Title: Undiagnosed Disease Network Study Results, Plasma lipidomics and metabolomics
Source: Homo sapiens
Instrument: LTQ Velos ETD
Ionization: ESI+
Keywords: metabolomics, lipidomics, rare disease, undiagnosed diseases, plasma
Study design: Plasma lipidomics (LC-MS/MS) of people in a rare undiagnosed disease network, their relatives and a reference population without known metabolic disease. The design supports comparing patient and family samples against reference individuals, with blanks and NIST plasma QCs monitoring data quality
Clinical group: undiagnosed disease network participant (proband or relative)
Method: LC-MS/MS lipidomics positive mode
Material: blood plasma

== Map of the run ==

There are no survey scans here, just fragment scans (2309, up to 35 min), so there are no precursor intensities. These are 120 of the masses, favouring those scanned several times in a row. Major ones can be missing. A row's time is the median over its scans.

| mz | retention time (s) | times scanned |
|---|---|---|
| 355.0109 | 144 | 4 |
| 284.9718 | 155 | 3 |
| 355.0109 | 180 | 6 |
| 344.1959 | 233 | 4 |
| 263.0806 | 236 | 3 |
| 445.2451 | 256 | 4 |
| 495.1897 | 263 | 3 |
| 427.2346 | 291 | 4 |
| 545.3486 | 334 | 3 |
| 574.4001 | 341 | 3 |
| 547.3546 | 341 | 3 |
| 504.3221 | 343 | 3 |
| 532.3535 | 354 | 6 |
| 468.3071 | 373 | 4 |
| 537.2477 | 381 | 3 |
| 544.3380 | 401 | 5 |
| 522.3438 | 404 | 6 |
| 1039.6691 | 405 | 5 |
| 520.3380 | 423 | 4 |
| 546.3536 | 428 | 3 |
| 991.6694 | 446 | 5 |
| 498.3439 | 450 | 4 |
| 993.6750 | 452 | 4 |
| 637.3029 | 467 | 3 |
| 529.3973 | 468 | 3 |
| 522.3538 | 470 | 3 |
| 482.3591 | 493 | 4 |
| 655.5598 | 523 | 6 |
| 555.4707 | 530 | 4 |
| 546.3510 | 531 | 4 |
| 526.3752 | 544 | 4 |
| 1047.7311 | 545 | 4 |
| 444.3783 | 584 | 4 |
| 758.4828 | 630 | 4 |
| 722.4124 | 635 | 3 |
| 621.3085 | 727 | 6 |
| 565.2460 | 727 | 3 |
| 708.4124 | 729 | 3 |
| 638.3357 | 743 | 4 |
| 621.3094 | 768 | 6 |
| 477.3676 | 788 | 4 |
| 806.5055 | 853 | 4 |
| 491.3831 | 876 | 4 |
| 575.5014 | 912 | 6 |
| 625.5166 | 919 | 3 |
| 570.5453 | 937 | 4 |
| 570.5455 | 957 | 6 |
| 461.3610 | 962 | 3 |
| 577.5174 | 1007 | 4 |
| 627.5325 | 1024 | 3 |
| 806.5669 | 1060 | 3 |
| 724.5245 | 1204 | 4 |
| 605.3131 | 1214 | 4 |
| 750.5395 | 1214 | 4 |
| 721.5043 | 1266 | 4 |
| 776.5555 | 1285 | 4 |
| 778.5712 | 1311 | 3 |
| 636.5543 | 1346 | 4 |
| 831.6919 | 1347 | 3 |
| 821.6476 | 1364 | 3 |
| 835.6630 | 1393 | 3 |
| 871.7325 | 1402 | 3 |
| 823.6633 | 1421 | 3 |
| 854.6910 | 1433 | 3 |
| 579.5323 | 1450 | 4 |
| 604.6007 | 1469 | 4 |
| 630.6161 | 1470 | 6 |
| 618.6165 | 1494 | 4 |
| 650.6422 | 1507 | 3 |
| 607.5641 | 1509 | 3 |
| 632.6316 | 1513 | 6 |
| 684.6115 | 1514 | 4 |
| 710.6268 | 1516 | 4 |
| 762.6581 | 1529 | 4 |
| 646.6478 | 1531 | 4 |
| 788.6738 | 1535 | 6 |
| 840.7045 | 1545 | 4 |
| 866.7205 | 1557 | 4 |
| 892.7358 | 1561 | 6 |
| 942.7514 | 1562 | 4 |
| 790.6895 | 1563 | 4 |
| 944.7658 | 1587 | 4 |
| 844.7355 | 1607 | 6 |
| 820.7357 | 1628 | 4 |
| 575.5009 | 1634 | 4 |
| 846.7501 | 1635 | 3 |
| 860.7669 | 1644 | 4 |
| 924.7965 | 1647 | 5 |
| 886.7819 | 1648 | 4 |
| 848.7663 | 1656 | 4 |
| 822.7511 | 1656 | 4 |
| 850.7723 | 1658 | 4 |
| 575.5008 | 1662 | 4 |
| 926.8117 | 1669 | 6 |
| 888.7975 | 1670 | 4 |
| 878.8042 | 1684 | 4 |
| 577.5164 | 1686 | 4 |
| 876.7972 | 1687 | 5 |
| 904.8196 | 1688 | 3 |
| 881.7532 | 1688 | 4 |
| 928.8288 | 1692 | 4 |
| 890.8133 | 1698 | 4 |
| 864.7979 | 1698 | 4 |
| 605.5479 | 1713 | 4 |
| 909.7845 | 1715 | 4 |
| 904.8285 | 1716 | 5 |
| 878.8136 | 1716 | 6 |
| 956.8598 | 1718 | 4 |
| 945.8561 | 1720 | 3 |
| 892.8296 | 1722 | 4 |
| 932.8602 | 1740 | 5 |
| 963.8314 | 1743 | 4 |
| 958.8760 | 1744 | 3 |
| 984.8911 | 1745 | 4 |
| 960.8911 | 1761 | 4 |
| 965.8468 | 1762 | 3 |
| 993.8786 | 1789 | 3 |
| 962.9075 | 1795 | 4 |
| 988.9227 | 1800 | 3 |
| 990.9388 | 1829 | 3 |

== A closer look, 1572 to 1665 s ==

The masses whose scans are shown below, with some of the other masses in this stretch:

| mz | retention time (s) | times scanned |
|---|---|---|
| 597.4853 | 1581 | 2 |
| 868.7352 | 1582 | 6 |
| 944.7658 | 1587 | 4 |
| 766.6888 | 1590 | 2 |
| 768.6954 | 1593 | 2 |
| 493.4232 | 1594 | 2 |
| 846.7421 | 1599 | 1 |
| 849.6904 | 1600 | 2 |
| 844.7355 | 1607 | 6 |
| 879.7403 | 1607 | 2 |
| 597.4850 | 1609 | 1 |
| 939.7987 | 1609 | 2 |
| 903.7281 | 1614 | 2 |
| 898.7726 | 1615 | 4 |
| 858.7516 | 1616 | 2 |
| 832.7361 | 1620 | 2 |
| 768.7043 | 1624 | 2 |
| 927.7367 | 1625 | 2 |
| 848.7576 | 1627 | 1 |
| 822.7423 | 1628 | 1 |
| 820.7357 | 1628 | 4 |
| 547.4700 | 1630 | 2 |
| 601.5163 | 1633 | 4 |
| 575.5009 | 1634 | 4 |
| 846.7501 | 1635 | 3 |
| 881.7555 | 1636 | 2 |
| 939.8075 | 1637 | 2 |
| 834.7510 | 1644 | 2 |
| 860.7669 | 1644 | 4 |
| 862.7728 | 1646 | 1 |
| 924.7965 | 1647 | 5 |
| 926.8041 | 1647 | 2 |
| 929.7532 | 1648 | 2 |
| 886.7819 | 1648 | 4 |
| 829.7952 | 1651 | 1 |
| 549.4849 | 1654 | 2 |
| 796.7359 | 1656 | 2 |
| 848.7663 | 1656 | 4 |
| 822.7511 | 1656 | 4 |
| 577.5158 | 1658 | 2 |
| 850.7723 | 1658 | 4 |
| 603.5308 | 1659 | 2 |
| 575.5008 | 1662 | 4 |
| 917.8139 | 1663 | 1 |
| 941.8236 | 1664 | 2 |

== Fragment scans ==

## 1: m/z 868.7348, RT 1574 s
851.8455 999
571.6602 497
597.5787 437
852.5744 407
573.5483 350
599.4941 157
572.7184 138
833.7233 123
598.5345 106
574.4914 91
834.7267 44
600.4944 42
Tentative composition C55H98NO6+.

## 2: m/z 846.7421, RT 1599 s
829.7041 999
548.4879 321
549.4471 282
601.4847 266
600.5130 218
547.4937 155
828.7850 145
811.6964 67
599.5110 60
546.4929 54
Tentative composition C53H98NO6+. What was isolated is the M+2 isotope of that ion.

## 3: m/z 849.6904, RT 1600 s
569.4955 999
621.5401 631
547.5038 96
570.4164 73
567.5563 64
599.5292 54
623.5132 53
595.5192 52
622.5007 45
Ion formula C53H94NaO6+; adduct and structure open. This scan alone may not settle the call.

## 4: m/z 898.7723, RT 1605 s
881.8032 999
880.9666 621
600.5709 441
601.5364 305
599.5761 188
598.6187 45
Tentative composition C57H102NO6+. What was isolated is the M+2 isotope of that ion.

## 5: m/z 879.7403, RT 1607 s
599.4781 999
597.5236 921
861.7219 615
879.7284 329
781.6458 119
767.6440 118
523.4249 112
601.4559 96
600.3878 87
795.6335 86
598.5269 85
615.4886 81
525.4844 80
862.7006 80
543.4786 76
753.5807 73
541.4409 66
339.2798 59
Fragments: 781.6458 C54H85O3+, 597.5236 C40H69O3+, 525.4844 C33H65O4+. Tentative composition C57H99O6+.

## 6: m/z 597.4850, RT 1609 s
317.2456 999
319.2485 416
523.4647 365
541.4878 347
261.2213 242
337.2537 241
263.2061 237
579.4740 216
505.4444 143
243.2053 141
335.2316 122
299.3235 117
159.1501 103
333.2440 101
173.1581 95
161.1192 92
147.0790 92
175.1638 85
Precursor loses H2O to 579.4740. Tentative composition C39H65O4+.

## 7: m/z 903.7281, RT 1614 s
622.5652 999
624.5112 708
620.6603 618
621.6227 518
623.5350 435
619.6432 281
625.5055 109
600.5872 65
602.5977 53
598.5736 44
Tentative composition C57H98NaO6+.

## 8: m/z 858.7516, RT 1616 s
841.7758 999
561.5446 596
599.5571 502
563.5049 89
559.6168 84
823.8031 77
Assigned ions: 599.5571 C37H75O5+, 559.6168 C40H79+. Tentative composition C54H100NO6+.

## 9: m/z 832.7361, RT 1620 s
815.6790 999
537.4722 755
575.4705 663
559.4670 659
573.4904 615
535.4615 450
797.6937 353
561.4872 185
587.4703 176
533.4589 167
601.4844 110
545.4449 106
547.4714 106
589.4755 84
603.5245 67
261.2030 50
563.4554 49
Assigned product ions: 561.4872 C36H65O4+, 547.4714 C35H63O4+. Ion formula C52H98NO6+; adduct and structure open.

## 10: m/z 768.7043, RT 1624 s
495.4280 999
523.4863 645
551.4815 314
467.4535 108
Ion formula C47H94NO6+; adduct and structure open.

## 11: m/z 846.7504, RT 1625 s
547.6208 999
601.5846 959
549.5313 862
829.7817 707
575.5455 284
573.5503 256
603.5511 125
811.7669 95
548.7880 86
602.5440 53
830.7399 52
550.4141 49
Tentative composition C53H100NO6+. This scan alone may not settle the call.

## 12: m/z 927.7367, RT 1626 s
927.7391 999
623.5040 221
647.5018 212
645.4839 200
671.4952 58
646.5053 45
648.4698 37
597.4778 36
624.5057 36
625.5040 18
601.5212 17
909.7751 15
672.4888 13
Ion C59H100NaO6+, likely [M+Na]+ of C59H100O6; structure open.

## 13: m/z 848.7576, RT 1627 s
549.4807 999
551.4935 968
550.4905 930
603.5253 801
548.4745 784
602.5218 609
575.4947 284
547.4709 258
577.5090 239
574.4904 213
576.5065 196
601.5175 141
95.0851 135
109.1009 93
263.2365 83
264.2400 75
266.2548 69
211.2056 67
Ion formula C53H100NO6+; adduct and structure open. What was isolated is the M+2 isotope of that ion.

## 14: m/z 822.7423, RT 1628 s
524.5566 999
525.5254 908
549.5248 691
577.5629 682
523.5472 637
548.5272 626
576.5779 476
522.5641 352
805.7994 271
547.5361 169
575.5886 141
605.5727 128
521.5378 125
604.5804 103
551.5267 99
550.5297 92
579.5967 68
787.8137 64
Tentative composition C51H98NO6+. What was isolated is the M+2 isotope of that ion.

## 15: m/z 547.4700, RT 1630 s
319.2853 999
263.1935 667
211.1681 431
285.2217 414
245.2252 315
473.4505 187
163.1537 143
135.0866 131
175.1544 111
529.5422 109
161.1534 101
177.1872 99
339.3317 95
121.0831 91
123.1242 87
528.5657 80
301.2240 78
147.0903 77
Fragment formulas: 285.2217 C20H29O+, 211.1681 C13H23O2+. Tentative composition C35H63O4+.

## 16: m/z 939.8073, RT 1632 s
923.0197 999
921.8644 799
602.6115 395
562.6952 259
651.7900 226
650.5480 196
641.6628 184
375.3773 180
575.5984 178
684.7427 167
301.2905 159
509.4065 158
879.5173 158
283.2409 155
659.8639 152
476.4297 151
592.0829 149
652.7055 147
Ion formula C59H107N2O6+; adduct and structure open. This ion alone may not settle the call.

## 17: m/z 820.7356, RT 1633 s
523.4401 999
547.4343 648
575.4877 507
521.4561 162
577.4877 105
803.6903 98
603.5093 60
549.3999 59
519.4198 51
Tentative composition C51H98NO6+. This scan alone may not settle the call.

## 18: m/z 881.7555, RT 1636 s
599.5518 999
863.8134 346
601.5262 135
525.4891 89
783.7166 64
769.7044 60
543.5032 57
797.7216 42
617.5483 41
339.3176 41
Tentative composition C57H101O6+. Some main peaks are unassigned, so the spectrum may be mixed.

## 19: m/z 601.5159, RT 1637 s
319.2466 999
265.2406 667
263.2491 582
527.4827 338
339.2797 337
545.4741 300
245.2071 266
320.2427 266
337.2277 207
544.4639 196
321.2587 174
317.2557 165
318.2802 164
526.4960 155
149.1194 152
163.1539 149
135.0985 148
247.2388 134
Tentative composition C39H69O4+. This scan alone may not settle the call.

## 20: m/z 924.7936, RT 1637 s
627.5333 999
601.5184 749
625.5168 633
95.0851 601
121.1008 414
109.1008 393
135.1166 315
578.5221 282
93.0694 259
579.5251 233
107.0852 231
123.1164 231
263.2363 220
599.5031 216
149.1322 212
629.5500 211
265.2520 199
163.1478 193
Assigned product ions: 627.5333 C41H71O4+, 625.5168 C41H69O4+, 601.5184 C39H69O4+, 95.0851 C7H11+. triacylglycerol; TG 56:6; C59H102O6; [M+NH4]+. Sum composition; the individual chains are not resolved.

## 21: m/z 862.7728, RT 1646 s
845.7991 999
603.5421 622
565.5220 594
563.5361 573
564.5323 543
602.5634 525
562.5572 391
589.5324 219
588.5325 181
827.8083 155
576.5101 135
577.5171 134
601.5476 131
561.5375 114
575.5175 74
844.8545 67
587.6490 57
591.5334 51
Ion formula C54H102NO6+; adduct and structure open. What was isolated is the M+2 isotope of that ion.

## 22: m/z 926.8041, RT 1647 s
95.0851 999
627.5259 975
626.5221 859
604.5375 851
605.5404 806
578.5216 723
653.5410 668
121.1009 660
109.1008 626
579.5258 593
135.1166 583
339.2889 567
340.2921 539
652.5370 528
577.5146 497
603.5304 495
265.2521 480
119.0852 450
Tentative composition C59H106NO6+.

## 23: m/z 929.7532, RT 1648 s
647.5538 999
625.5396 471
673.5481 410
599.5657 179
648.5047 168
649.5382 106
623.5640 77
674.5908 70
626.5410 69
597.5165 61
Comes out with scan 20, and together they fit one molecule, C59H102O6, as [M+NH4]+ there and [M+Na]+ here. That would make the ion C59H102NaO6+.

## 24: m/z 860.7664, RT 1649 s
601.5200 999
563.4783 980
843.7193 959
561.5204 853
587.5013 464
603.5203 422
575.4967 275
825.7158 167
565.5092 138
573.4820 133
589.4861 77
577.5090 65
Fragments: 601.5200 C39H69O4+, 587.5013 C38H67O4+. Ion formula C54H102NO6+; adduct and structure open.

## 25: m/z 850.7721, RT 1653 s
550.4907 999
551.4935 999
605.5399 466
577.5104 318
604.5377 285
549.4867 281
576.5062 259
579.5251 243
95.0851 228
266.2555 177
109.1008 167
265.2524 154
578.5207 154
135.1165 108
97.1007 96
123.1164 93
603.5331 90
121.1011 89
Tentative composition C53H102NO6+. What was isolated is the M+2 isotope of that ion.

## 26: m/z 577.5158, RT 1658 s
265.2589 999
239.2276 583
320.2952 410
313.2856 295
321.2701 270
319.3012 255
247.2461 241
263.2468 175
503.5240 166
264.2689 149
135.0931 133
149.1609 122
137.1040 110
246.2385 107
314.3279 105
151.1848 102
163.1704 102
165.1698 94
Tentative composition C37H69O4+. This scan alone may not settle the call.

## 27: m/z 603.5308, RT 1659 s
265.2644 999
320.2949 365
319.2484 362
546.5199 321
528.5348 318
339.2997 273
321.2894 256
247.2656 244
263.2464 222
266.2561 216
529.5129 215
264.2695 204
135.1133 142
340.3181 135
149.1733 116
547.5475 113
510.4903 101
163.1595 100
Ion formula C39H71O4+; adduct and structure open. This scan alone may not settle the call.

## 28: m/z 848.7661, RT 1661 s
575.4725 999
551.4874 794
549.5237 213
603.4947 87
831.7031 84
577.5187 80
Assigned ions: 577.5187 C37H69O4+, 549.5237 C36H69O3+. Tentative composition C53H102NO6+. Likely class: Glycerolipids.

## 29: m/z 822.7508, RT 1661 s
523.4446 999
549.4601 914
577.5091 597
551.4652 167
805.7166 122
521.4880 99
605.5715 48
Tentative composition C51H100NO6+. Some main peaks are unassigned, so the spectrum may be mixed.

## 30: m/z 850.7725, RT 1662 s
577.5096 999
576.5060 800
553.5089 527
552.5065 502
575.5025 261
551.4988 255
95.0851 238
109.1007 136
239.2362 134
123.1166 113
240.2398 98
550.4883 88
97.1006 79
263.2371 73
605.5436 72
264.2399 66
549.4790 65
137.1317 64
Ion formula C53H102NO6+; adduct and structure open. What was isolated is the M+2 isotope of that ion.

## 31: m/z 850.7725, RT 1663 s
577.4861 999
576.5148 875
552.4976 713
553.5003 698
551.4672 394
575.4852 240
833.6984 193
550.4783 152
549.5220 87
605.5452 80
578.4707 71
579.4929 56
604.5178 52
Tentative composition C53H102NO6+. What was isolated is the M+2 isotope of that ion.

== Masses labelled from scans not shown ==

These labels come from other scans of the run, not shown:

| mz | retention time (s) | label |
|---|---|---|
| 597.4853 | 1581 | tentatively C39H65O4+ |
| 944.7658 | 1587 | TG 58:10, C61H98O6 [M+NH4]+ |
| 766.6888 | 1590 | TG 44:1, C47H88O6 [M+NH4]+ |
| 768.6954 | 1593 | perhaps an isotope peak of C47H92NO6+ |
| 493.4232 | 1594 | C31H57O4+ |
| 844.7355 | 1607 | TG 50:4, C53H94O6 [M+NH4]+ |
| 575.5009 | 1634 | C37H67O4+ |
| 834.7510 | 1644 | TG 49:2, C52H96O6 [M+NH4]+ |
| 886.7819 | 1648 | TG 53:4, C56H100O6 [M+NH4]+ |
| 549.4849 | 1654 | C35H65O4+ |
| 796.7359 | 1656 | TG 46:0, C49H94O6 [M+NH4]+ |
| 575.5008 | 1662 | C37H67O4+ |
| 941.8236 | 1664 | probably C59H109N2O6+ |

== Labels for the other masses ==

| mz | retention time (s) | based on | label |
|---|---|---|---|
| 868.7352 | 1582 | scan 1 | tentatively C55H98NO6+ |
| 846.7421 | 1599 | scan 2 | perhaps an isotope peak of C53H98NO6+ |
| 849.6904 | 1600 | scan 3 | probably C53H94NaO6+ |
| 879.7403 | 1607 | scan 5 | tentatively C57H99O6+ |
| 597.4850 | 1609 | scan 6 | tentatively C39H65O4+ |
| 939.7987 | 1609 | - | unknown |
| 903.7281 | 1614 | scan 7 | perhaps an isotope peak of C57H98NaO6+ |
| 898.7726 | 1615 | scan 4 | perhaps an isotope peak of C57H102NO6+ |
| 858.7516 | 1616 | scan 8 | tentatively C54H100NO6+ |
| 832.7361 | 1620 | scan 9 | probably C52H98NO6+ |
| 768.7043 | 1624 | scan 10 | probably C47H94NO6+ |
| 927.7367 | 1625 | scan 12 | probably C59H100O6 [M+Na]+ |
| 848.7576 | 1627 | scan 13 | perhaps an isotope peak of C53H100NO6+ |
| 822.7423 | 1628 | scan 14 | perhaps an isotope peak of C51H98NO6+ |
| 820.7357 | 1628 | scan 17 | tentatively C51H98NO6+ |
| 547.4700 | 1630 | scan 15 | tentatively C35H63O4+ |
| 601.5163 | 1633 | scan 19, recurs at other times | tentatively C39H69O4+ (perhaps background, or a peak's tail) |
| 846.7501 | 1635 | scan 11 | tentatively C53H100NO6+ |
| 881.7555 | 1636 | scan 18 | tentatively C57H101O6+ (the spectrum may be mixed) |
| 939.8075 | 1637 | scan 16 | probably C59H107N2O6+ |
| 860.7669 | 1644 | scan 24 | probably C54H102NO6+ |
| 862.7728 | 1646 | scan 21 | perhaps an isotope peak of C54H102NO6+ |
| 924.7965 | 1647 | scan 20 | TG 56:6, C59H102O6 [M+NH4]+ |
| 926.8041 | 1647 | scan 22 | perhaps an isotope peak of C59H106NO6+ |
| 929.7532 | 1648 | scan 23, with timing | probably [M+Na]+ of the molecule that gives 924.7965 (TG 56:6) |
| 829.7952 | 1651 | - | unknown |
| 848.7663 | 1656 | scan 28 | tentatively C53H102NO6+ |
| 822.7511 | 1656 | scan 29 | tentatively C51H100NO6+ (the spectrum may be mixed) |
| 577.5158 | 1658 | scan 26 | tentatively C37H69O4+ |
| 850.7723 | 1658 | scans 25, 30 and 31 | perhaps an isotope peak of C53H102NO6+ |
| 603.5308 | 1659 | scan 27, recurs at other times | probably C39H71O4+ (perhaps background, or a peak's tail) |
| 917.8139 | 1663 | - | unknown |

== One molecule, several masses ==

- At 1647 s, 2 masses probably come from one molecule, TG 56:6 (C59H102O6): 924.7965 [M+NH4]+ and 929.7532 [M+Na]+.